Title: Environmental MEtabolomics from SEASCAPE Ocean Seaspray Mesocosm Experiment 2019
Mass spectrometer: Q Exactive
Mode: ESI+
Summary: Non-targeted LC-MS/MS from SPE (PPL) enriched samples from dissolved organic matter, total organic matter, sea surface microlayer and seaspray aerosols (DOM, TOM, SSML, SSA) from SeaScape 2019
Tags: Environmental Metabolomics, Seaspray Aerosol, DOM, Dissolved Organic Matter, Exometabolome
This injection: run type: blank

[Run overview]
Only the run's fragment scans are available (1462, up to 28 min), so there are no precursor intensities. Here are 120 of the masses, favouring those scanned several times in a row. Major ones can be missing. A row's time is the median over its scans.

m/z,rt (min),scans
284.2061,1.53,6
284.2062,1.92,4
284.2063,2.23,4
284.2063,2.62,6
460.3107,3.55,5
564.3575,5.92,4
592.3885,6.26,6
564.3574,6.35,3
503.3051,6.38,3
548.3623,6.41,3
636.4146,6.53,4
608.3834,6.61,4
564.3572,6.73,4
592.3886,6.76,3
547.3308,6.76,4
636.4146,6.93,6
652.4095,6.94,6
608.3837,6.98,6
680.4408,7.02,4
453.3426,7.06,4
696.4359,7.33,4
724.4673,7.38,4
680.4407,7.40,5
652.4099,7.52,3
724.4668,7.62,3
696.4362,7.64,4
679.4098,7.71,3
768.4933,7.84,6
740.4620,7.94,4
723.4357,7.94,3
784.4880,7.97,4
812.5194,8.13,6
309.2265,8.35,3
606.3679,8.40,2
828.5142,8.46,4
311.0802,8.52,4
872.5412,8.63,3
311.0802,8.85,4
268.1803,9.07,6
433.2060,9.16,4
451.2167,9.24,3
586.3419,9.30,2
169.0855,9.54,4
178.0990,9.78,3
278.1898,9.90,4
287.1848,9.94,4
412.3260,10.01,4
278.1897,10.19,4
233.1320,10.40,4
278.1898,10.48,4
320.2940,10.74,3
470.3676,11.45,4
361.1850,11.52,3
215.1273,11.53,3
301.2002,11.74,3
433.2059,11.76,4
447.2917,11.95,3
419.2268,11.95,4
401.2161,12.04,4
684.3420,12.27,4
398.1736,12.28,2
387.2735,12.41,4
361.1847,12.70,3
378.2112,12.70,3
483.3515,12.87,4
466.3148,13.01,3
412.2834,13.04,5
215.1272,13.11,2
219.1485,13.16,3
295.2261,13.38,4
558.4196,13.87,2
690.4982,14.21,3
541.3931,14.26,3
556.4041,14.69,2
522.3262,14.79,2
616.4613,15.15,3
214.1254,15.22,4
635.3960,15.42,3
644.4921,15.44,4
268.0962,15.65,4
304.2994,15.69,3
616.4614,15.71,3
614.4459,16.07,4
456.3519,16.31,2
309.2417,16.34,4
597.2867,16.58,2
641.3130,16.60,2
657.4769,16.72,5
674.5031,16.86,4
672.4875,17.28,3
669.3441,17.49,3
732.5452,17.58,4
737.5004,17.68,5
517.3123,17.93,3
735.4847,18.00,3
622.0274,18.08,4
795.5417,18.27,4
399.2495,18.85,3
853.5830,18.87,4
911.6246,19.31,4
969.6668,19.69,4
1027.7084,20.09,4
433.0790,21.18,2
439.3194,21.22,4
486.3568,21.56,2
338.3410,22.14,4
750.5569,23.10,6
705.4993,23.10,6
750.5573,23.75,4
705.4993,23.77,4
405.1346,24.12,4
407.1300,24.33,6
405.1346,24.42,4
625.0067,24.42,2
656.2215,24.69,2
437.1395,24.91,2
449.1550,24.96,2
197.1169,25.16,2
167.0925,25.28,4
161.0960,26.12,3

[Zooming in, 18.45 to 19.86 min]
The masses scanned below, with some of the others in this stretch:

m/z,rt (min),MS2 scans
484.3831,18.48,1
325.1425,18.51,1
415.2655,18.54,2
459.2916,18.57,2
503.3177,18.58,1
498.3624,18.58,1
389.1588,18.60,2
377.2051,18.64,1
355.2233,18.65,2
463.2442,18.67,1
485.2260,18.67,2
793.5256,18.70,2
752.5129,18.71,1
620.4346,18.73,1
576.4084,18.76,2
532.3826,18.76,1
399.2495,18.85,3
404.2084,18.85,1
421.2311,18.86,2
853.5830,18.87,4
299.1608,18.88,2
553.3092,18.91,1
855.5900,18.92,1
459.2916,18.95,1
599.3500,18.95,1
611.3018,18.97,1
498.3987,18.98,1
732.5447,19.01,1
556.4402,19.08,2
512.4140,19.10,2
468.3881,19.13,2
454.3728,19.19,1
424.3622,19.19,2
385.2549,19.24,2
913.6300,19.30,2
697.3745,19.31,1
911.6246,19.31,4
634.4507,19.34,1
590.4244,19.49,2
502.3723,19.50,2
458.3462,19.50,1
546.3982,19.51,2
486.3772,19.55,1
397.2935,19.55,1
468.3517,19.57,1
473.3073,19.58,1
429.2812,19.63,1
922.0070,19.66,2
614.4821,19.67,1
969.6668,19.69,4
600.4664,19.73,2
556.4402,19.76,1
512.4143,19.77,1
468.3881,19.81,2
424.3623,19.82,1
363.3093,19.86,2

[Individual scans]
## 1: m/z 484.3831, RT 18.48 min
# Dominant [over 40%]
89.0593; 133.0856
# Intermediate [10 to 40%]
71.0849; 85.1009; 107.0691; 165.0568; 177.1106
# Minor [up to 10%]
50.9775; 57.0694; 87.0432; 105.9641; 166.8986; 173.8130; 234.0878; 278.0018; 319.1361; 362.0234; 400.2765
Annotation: Peaks explained: 177.1106 C8H17O4+, 133.0856 C6H13O3+, 107.0691 C4H11O3+, 89.0593 C4H9O2+, 85.1009 C6H13+, 71.0849 C5H11+. Tentatively CCCCCCCCCCOCCOCCOCCOCCOCCOCCOCCO or a related isomer (C24H50O8, [M+NH4]+). Likely class: Organooxygen compounds.
Ranked candidates for C24H50O8 [M+NH4]+: CCCCCCCCCCOCCOCCOCCOCCOCCOCCOCCO: 0.38; other: 0.62

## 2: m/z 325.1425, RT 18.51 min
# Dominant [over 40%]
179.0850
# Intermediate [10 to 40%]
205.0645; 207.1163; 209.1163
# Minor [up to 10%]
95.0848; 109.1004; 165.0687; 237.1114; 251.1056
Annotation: C20H21O4+; most likely C20H20O4 as [M+H]+. No structure assigned.

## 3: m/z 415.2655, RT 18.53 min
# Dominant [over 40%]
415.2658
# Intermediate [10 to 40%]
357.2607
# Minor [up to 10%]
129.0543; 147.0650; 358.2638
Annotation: [M+Na]+ of C20H40O7; probably 2-[2-[2-[2-(2-decoxyethoxy)ethoxy]ethoxy]ethoxy]acetic acid, CCCCCCCCCCOCCOCCOCCOCCOCC(=O)O or a near isomer. Likely class: Carboxylic acids and derivatives.

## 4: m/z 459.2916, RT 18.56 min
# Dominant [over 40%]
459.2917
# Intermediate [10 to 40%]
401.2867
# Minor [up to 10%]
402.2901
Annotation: C22H44NaO8+; most likely C22H44O8 as [M+Na]+. No structure assigned. Likely class: Carboxylic acids and derivatives.
Ranked candidates for C22H44O8 [M+Na]+: CCCCCCCCCCOCCOCCOCCOCCOCCOCC(=O)O: 0.48; other: 0.52

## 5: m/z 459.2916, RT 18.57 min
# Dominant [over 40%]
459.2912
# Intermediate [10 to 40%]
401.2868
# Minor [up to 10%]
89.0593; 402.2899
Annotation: C22H44NaO8+; most likely C22H44O8 as [M+Na]+. No structure assigned.
Ranked candidates for C22H44O8 [M+Na]+: CCCCCCCCCCOCCOCCOCCOCCOCCOCC(=O)O: 0.48; other: 0.52

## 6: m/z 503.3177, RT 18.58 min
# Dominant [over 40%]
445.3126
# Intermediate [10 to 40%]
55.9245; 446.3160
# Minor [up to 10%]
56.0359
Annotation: Tentatively CCCCCCCCCCOCCOCCOCCOCCOCCOCCOCC(=O)O or a related isomer (C24H48O9, [M+Na]+). Another ion of the same compound would help confirm this.

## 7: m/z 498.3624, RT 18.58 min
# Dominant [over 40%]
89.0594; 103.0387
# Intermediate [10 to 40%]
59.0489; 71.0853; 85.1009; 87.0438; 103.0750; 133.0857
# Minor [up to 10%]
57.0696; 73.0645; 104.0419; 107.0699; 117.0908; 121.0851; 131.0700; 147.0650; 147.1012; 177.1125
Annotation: Elutes with scan 6, and the two masses fit one molecule, C24H48O9, as [M+Na]+ there and [M+NH4]+ here. That would make the ion C24H52NO9+.
Ranked candidates for C24H48O9 [M+NH4]+: CCCCCCCCCCOCCOCCOCCOCCOCCOCCOCC(=O)O: 0.58; other: 0.42

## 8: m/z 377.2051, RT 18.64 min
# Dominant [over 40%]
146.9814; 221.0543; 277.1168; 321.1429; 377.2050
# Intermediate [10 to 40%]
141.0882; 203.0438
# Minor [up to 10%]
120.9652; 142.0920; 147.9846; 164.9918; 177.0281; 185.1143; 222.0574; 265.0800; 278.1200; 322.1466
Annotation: C16H35NaO6P+; most likely C16H35O6P as [M+Na]+. No structure assigned. Likely class: Organic phosphoric acids and derivatives.
Ranked candidates for C16H35O6P [M+Na]+: CCCCOCCOP(=O)(OCCCC)OCCOCCCC (in silico): 0.22; other: 0.78

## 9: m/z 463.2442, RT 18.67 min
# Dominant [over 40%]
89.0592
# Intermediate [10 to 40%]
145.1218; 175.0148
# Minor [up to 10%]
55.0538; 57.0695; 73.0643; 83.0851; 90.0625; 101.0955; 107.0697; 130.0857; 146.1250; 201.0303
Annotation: Assigned product ions: 175.0148 C6H8O4P+, 145.1218 C8H17O2+, 107.0697 C4H11O3+, 89.0592 C4H9O2+. Composition C22H40O8P+; not identified further.

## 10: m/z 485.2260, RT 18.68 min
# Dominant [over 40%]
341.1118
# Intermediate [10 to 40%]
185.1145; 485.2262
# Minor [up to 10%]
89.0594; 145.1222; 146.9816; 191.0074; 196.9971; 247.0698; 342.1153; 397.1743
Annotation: Assigned product ions: 397.1743 C18H31NaO6P+, 341.1118 C14H23NaO6P+, 185.1145 C8H18NaO3+, 89.0594 C4H9O2+. C22H39NaO8P+; most likely C22H39O8P as [M+Na]+. No structure assigned.
Ranked candidates for C22H39O8P [M+Na]+: CCCCOCCOCCOP(=O)(OCCOCCOCCCC)Oc1ccccc1 (in silico): 0.21; other: 0.79

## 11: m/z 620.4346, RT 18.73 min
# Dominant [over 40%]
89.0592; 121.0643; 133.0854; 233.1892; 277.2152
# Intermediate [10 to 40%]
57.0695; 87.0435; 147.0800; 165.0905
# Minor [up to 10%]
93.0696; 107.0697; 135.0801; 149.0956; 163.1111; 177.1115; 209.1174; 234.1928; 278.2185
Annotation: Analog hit: Nonoxynol-9 | CCCCCCCCCc1ccc(OCCOCCOCCOCCOCCOCCOCCOCCOCCO)cc1 | [M+NH4]+ | delta -14.0157 | -CH2. Likely C32H58O10, observed as [M+NH4]+. Most simply one CH2 fewer (demethylated form or lower homolog), position undetermined. The link is tentative.

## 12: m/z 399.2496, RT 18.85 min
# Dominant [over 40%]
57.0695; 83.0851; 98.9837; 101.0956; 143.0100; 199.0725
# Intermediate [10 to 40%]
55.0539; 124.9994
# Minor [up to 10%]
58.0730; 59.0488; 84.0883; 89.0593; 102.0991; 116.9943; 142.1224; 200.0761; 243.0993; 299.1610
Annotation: Assigned ions: 199.0725 C6H16O5P+, 143.0100 C2H8O5P+, 101.0956 C6H13O+, 98.9837 H4O4P+, 83.0851 C6H11+, 57.0695 C4H9+. [M+H]+ of Tri(butoxyethyl)phosphate (C18H39O7P); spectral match. CCCCOCCOP(=O)(OCCOCCCC)OCCOCCCC

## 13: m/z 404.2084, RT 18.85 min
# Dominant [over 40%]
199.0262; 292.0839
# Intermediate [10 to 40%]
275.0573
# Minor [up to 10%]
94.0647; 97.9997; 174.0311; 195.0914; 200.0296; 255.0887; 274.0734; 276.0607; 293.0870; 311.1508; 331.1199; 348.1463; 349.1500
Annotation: Low-mass fragments fit 94.0647 C6H8N+. Ranked ion formulas (unconfirmed): C22H31ClN3O2+ 0.49; C19H34NO6S+ 0.23. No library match.

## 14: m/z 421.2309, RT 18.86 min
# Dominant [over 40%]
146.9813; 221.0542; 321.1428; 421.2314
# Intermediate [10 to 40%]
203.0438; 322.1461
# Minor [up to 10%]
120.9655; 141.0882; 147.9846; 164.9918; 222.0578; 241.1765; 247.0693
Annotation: Appears at about the same time as scan 12, and together they fit one molecule, C18H39O7P, as [M+H]+ there and [M+Na]+ here. That would make the ion C18H39NaO7P+.
Ranked candidates for C18H39O7P [M+Na]+: Tri(butoxyethyl)phosphate, CCCCOCCOP(=O)(OCCOCCCC)OCCOCCCC: 0.17; other: 0.83

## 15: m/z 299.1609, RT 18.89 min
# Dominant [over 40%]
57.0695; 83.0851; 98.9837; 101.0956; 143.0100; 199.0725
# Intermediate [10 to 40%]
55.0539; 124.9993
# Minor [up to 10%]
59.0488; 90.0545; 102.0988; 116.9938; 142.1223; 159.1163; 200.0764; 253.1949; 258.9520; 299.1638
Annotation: C12H27O6P, seen as [M+H]+. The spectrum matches Bis(2-butoxyethyl) hydrogen phosphate, CCCCOCCOP(=O)(O)OCCOCCCC (MSI level 2).

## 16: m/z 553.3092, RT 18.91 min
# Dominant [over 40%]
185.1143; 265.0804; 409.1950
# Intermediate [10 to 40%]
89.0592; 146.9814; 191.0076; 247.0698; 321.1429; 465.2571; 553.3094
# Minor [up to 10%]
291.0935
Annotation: C24H51NaO10P+; most likely C24H51O10P as [M+Na]+. No structure assigned. Likely class: Organic phosphoric acids and derivatives.
Ranked candidates for C24H51O10P [M+Na]+: tris[2-(2-butoxyethoxy)ethyl] phosphate, CCCCOCCOCCOP(=O)(OCCOCCOCCCC)OCCOCCOCCCC: 0.48; tris[1-(1-butoxyethoxy)ethyl] phosphate, CCCCOC(C)OC(C)OP(=O)(OC(C)OC(C)OCCCC)OC(C)OC(C)OCCCC: 0.03; CC(C)COCCOCCOP(=O)(OCCOCCOCC(C)C)OCCOCCOCC(C)C (in silico): 0.03; other: 0.46

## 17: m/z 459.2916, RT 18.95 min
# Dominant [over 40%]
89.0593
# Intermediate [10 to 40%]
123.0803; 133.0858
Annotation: C22H44NaO8+; most likely C22H44O8 as [M+Na]+. No structure assigned. Likely class: Carboxylic acids and derivatives. Another ion of the same compound would help confirm this.

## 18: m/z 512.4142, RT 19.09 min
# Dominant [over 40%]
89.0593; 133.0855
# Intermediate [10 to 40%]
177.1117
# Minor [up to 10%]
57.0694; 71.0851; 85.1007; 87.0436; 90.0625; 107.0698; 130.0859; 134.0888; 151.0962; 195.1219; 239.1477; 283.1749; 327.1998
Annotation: Assigned ions: 177.1117 C8H17O4+, 133.0855 C6H13O3+, 107.0698 C4H11O3+, 89.0593 C4H9O2+. C26H58NO8+; most likely C26H54O8 as [M+NH4]+. No structure assigned.
Ranked candidates for C26H54O8 [M+NH4]+: Dodecylheptaglycol, CCCCCCCCCCCCOCCOCCOCCOCCOCCOCCOCCO: 0.32; CCCCCCCCCCC(C)OCCOCCOCCOCCOCCOCCOCCO (in silico): 0.04; other: 0.64

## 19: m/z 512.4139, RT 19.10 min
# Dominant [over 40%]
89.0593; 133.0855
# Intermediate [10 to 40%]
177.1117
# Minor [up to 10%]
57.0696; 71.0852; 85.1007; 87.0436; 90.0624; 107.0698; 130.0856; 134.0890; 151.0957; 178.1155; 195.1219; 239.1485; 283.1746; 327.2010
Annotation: Assigned ions: 177.1117 C8H17O4+, 133.0855 C6H13O3+, 107.0698 C4H11O3+, 89.0593 C4H9O2+. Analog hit: Polidocanol | CCCCCCCCCCCCOCCOCCOCCOCCOCCOCCOCCOCCOCCO | [M+NH4]+ | delta -88.0524 | -C4H8O2. Likely C26H54O8, observed as [M+NH4]+. The formula is firmer than the structure.

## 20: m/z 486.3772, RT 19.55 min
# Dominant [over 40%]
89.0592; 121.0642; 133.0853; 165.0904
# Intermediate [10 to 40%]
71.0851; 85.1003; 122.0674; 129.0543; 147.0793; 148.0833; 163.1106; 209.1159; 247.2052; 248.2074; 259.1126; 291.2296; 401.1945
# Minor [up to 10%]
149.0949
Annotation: C27H52NO6+; most likely C27H48O6 as [M+NH4]+. No structure assigned.

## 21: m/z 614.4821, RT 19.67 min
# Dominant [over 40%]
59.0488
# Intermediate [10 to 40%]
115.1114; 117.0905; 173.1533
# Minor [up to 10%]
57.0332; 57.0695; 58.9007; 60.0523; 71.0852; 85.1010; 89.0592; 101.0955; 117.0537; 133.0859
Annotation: Fragment formulas: 117.0905 C6H13O2+, 59.0488 C3H7O+. C31H68NO10+; most likely C31H64O10 as [M+NH4]+. No structure assigned.
Ranked candidates for C31H64O10 [M+NH4]+: CCCCOCC(C)OCC(C)OCC(C)OCC(C)OCC(C)OCC(C)OCC(C)OCC(C)OCC(C)O: 0.46; CCCCOC(C)COC(C)COC(C)COC(C)COC(C)COC(C)COC(C)COC(C)COC(C)CO: 0.09; other: 0.45

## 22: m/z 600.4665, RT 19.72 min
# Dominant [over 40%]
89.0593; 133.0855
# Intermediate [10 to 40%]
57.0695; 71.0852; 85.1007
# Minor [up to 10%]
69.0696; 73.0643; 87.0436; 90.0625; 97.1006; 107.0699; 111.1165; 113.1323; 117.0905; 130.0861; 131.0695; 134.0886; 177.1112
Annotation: Fragments: 133.0855 C6H13O3+, 89.0593 C4H9O2+, 85.1007 C6H13+, 71.0852 C5H11+. [M+NH4]+, C30H62O10, CCCCCCCCCCCCOCCOCCOCCOCCOCCOCCOCCOCCOCCO, Polidocanol [level 2] The spectrum does not place double bonds or branches.

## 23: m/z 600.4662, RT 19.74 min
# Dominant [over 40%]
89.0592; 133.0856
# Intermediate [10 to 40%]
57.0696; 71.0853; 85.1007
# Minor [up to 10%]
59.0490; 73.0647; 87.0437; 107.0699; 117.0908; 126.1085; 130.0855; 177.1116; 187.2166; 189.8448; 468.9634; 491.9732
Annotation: Composition C30H66NO10+; not identified further.

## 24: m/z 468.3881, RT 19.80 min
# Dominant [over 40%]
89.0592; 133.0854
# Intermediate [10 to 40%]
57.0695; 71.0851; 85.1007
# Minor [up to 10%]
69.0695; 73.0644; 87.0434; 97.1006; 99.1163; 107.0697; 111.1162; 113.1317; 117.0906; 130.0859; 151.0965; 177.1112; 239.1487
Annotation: Peaks explained: 107.0697 C4H11O3+, 85.1007 C6H13+, 71.0851 C5H11+, 57.0695 C4H9+. C24H54NO7+; most likely C24H50O7 as [M+NH4]+. No structure assigned.
Ranked candidates for C24H50O7 [M+NH4]+: Hexaethylene glycol monododecyl ether, CCCCCCCCCCCCOCCOCCOCCOCCOCCOCCO: 0.56; other: 0.44

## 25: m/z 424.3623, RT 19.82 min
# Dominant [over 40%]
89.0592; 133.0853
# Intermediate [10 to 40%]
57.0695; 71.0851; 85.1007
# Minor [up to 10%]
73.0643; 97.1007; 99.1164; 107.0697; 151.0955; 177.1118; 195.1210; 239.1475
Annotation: [M+NH4]+ of C22H46O6; probably Laureth-5, CCCCCCCCCCCCOCCOCCOCCOCCOCCO or a near isomer. Likely class: Organooxygen compounds.
Ranked candidates for C22H46O6 [M+NH4]+: Laureth-5, CCCCCCCCCCCCOCCOCCOCCOCCOCCO: 0.23; CCCCCCCCCCC(C)OCCOCCOCCOCCOCCO: 0.17; CCCCCCCCCC(CC)OCCOCCOCCOCCOCCO: 0.09; CCCCCCCC(CCCC)OCCOCCOCCOCCOCCO: 0.04; other: 0.47

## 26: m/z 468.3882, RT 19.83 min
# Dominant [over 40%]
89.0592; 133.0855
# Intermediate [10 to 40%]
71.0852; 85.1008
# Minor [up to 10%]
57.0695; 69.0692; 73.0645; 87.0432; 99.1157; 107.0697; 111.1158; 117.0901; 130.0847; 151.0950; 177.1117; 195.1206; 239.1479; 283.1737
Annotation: Fragments: 107.0697 C4H11O3+, 85.1008 C6H13+, 71.0852 C5H11+, 57.0695 C4H9+. C24H54NO7+; most likely C24H50O7 as [M+NH4]+. No structure assigned.
Ranked candidates for C24H50O7 [M+NH4]+: Hexaethylene glycol monododecyl ether, CCCCCCCCCCCCOCCOCCOCCOCCOCCOCCO: 0.56; other: 0.44

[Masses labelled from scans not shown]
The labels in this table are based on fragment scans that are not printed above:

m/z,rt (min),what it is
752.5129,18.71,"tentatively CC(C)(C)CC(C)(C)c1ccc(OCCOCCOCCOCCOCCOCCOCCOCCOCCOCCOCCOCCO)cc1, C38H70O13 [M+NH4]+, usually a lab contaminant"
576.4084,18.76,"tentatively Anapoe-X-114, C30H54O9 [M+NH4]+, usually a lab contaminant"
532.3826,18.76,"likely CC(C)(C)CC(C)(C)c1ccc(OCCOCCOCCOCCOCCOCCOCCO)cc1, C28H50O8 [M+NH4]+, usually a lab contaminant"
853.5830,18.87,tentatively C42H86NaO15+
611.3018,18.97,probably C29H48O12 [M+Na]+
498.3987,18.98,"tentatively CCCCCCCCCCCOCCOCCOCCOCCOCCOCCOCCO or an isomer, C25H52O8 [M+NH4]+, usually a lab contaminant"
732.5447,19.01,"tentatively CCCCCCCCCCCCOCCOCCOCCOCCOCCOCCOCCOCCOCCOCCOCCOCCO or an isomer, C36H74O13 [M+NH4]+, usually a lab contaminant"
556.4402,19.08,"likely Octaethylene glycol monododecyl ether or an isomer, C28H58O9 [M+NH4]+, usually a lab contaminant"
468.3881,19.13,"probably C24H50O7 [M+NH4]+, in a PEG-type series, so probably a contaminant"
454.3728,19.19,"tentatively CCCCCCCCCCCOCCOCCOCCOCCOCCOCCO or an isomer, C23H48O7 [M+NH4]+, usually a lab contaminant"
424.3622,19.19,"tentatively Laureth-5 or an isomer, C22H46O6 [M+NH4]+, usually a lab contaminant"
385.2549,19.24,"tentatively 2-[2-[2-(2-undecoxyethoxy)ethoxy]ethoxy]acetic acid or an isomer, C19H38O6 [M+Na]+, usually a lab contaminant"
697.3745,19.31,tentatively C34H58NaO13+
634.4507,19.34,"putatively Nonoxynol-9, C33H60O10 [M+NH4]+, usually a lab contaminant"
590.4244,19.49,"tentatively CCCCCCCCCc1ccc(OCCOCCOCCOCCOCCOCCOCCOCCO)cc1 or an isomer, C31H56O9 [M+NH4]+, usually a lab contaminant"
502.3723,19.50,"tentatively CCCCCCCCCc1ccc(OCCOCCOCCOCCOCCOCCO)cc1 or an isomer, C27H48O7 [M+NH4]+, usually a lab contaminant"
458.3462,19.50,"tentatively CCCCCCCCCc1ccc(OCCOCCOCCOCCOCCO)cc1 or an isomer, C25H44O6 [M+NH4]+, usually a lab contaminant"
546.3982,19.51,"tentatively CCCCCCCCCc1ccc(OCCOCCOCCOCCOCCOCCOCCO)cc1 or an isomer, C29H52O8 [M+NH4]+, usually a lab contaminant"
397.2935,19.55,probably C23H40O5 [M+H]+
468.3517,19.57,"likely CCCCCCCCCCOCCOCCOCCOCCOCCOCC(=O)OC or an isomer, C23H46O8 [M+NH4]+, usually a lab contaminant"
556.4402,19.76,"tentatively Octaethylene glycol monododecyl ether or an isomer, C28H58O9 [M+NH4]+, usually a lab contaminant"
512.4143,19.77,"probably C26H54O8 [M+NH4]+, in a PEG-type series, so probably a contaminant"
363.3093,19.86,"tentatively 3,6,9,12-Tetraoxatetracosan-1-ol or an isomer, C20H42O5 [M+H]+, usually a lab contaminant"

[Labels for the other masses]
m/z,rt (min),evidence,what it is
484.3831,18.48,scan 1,"tentatively CCCCCCCCCCOCCOCCOCCOCCOCCOCCOCCO or an isomer, C24H50O8 [M+NH4]+, usually a lab contaminant"
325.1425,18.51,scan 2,probably C20H20O4 [M+H]+
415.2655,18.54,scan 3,"likely 2-[2-[2-[2-(2-decoxyethoxy)ethoxy]ethoxy]ethoxy]acetic acid or an isomer, C20H40O7 [M+Na]+, usually a lab contaminant"
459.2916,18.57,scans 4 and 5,probably C22H44O8 [M+Na]+
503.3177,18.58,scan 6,"tentatively CCCCCCCCCCOCCOCCOCCOCCOCCOCCOCC(=O)O or an isomer, C24H48O9 [M+Na]+, usually a lab contaminant"
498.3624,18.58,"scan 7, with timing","probably [M+NH4]+ of the molecule that gives 503.3177 (tentatively CCCCCCCCCCOCCOCCOCCOCCOCCOCCOCC(=O)O or an isomer), usually a lab contaminant"
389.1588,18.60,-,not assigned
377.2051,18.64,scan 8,probably C16H35O6P [M+Na]+
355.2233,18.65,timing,probably [M+H]+ of the molecule that gives 377.2051 (C16H35O6P)
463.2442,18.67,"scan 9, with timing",probably [M+H]+ of the molecule that gives 485.2260 (C22H39O8P)
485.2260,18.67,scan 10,probably C22H39O8P [M+Na]+
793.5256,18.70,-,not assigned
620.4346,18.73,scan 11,probably C32H58O10 [M+NH4]+
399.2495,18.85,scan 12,"putatively Tri(butoxyethyl)phosphate, C18H39O7P [M+H]+, usually a lab contaminant"
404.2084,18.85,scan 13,not assigned
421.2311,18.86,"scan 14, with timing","probably [M+Na]+ of the molecule that gives 399.2495 (putatively Tri(butoxyethyl)phosphate), usually a lab contaminant"
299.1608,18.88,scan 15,"putatively Bis(2-butoxyethyl) hydrogen phosphate, C12H27O6P [M+H]+, usually a lab contaminant"
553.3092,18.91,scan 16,probably C24H51O10P [M+Na]+
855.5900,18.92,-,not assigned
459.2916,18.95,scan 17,probably C22H44O8 [M+Na]+
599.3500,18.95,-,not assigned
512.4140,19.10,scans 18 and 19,"probably C26H54O8 [M+NH4]+, in a PEG-type series, so probably a contaminant"
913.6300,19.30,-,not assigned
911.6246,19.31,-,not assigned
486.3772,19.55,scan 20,probably C27H48O6 [M+NH4]+
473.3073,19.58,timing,"probably [M+Na]+ of the molecule that gives 468.3517 (likely CCCCCCCCCCOCCOCCOCCOCCOCCOCC(=O)OC or an isomer), usually a lab contaminant"
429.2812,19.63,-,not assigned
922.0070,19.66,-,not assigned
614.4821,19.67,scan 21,probably C31H64O10 [M+NH4]+
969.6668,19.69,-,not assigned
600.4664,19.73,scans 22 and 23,"putatively Polidocanol or an isomer, C30H62O10 [M+NH4]+, usually a lab contaminant"
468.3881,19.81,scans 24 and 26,"probably C24H50O7 [M+NH4]+, in a PEG-type series, so probably a contaminant"
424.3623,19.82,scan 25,"likely Laureth-5 or an isomer, C22H46O6 [M+NH4]+, usually a lab contaminant"

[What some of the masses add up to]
- At 18.58 min, 2 masses probably come from one molecule, tentatively CCCCCCCCCCOCCOCCOCCOCCOCCOCCOCC(=O)O or an isomer (C24H48O9), usually a lab contaminant: 503.3177 [M+Na]+ and 498.3624 [M+NH4]+.
- At 18.64 min, 2 masses probably come from one molecule, C16H35O6P: 377.2051 [M+Na]+ and 355.2233 [M+H]+.
- At 18.67 min, 2 masses probably come from one molecule, C22H39O8P: 485.2260 [M+Na]+ and 463.2442 [M+H]+.
- At 18.85 min, 2 masses probably come from one molecule, putatively Tri(butoxyethyl)phosphate (C18H39O7P), usually a lab contaminant: 399.2495 [M+H]+ and 421.2311 [M+Na]+.
- At 19.57 min, 2 masses probably come from one molecule, likely CCCCCCCCCCOCCOCCOCCOCCOCCOCC(=O)OC or an isomer (C23H46O8), usually a lab contaminant: 468.3517 [M+NH4]+ and 473.3073 [M+Na]+.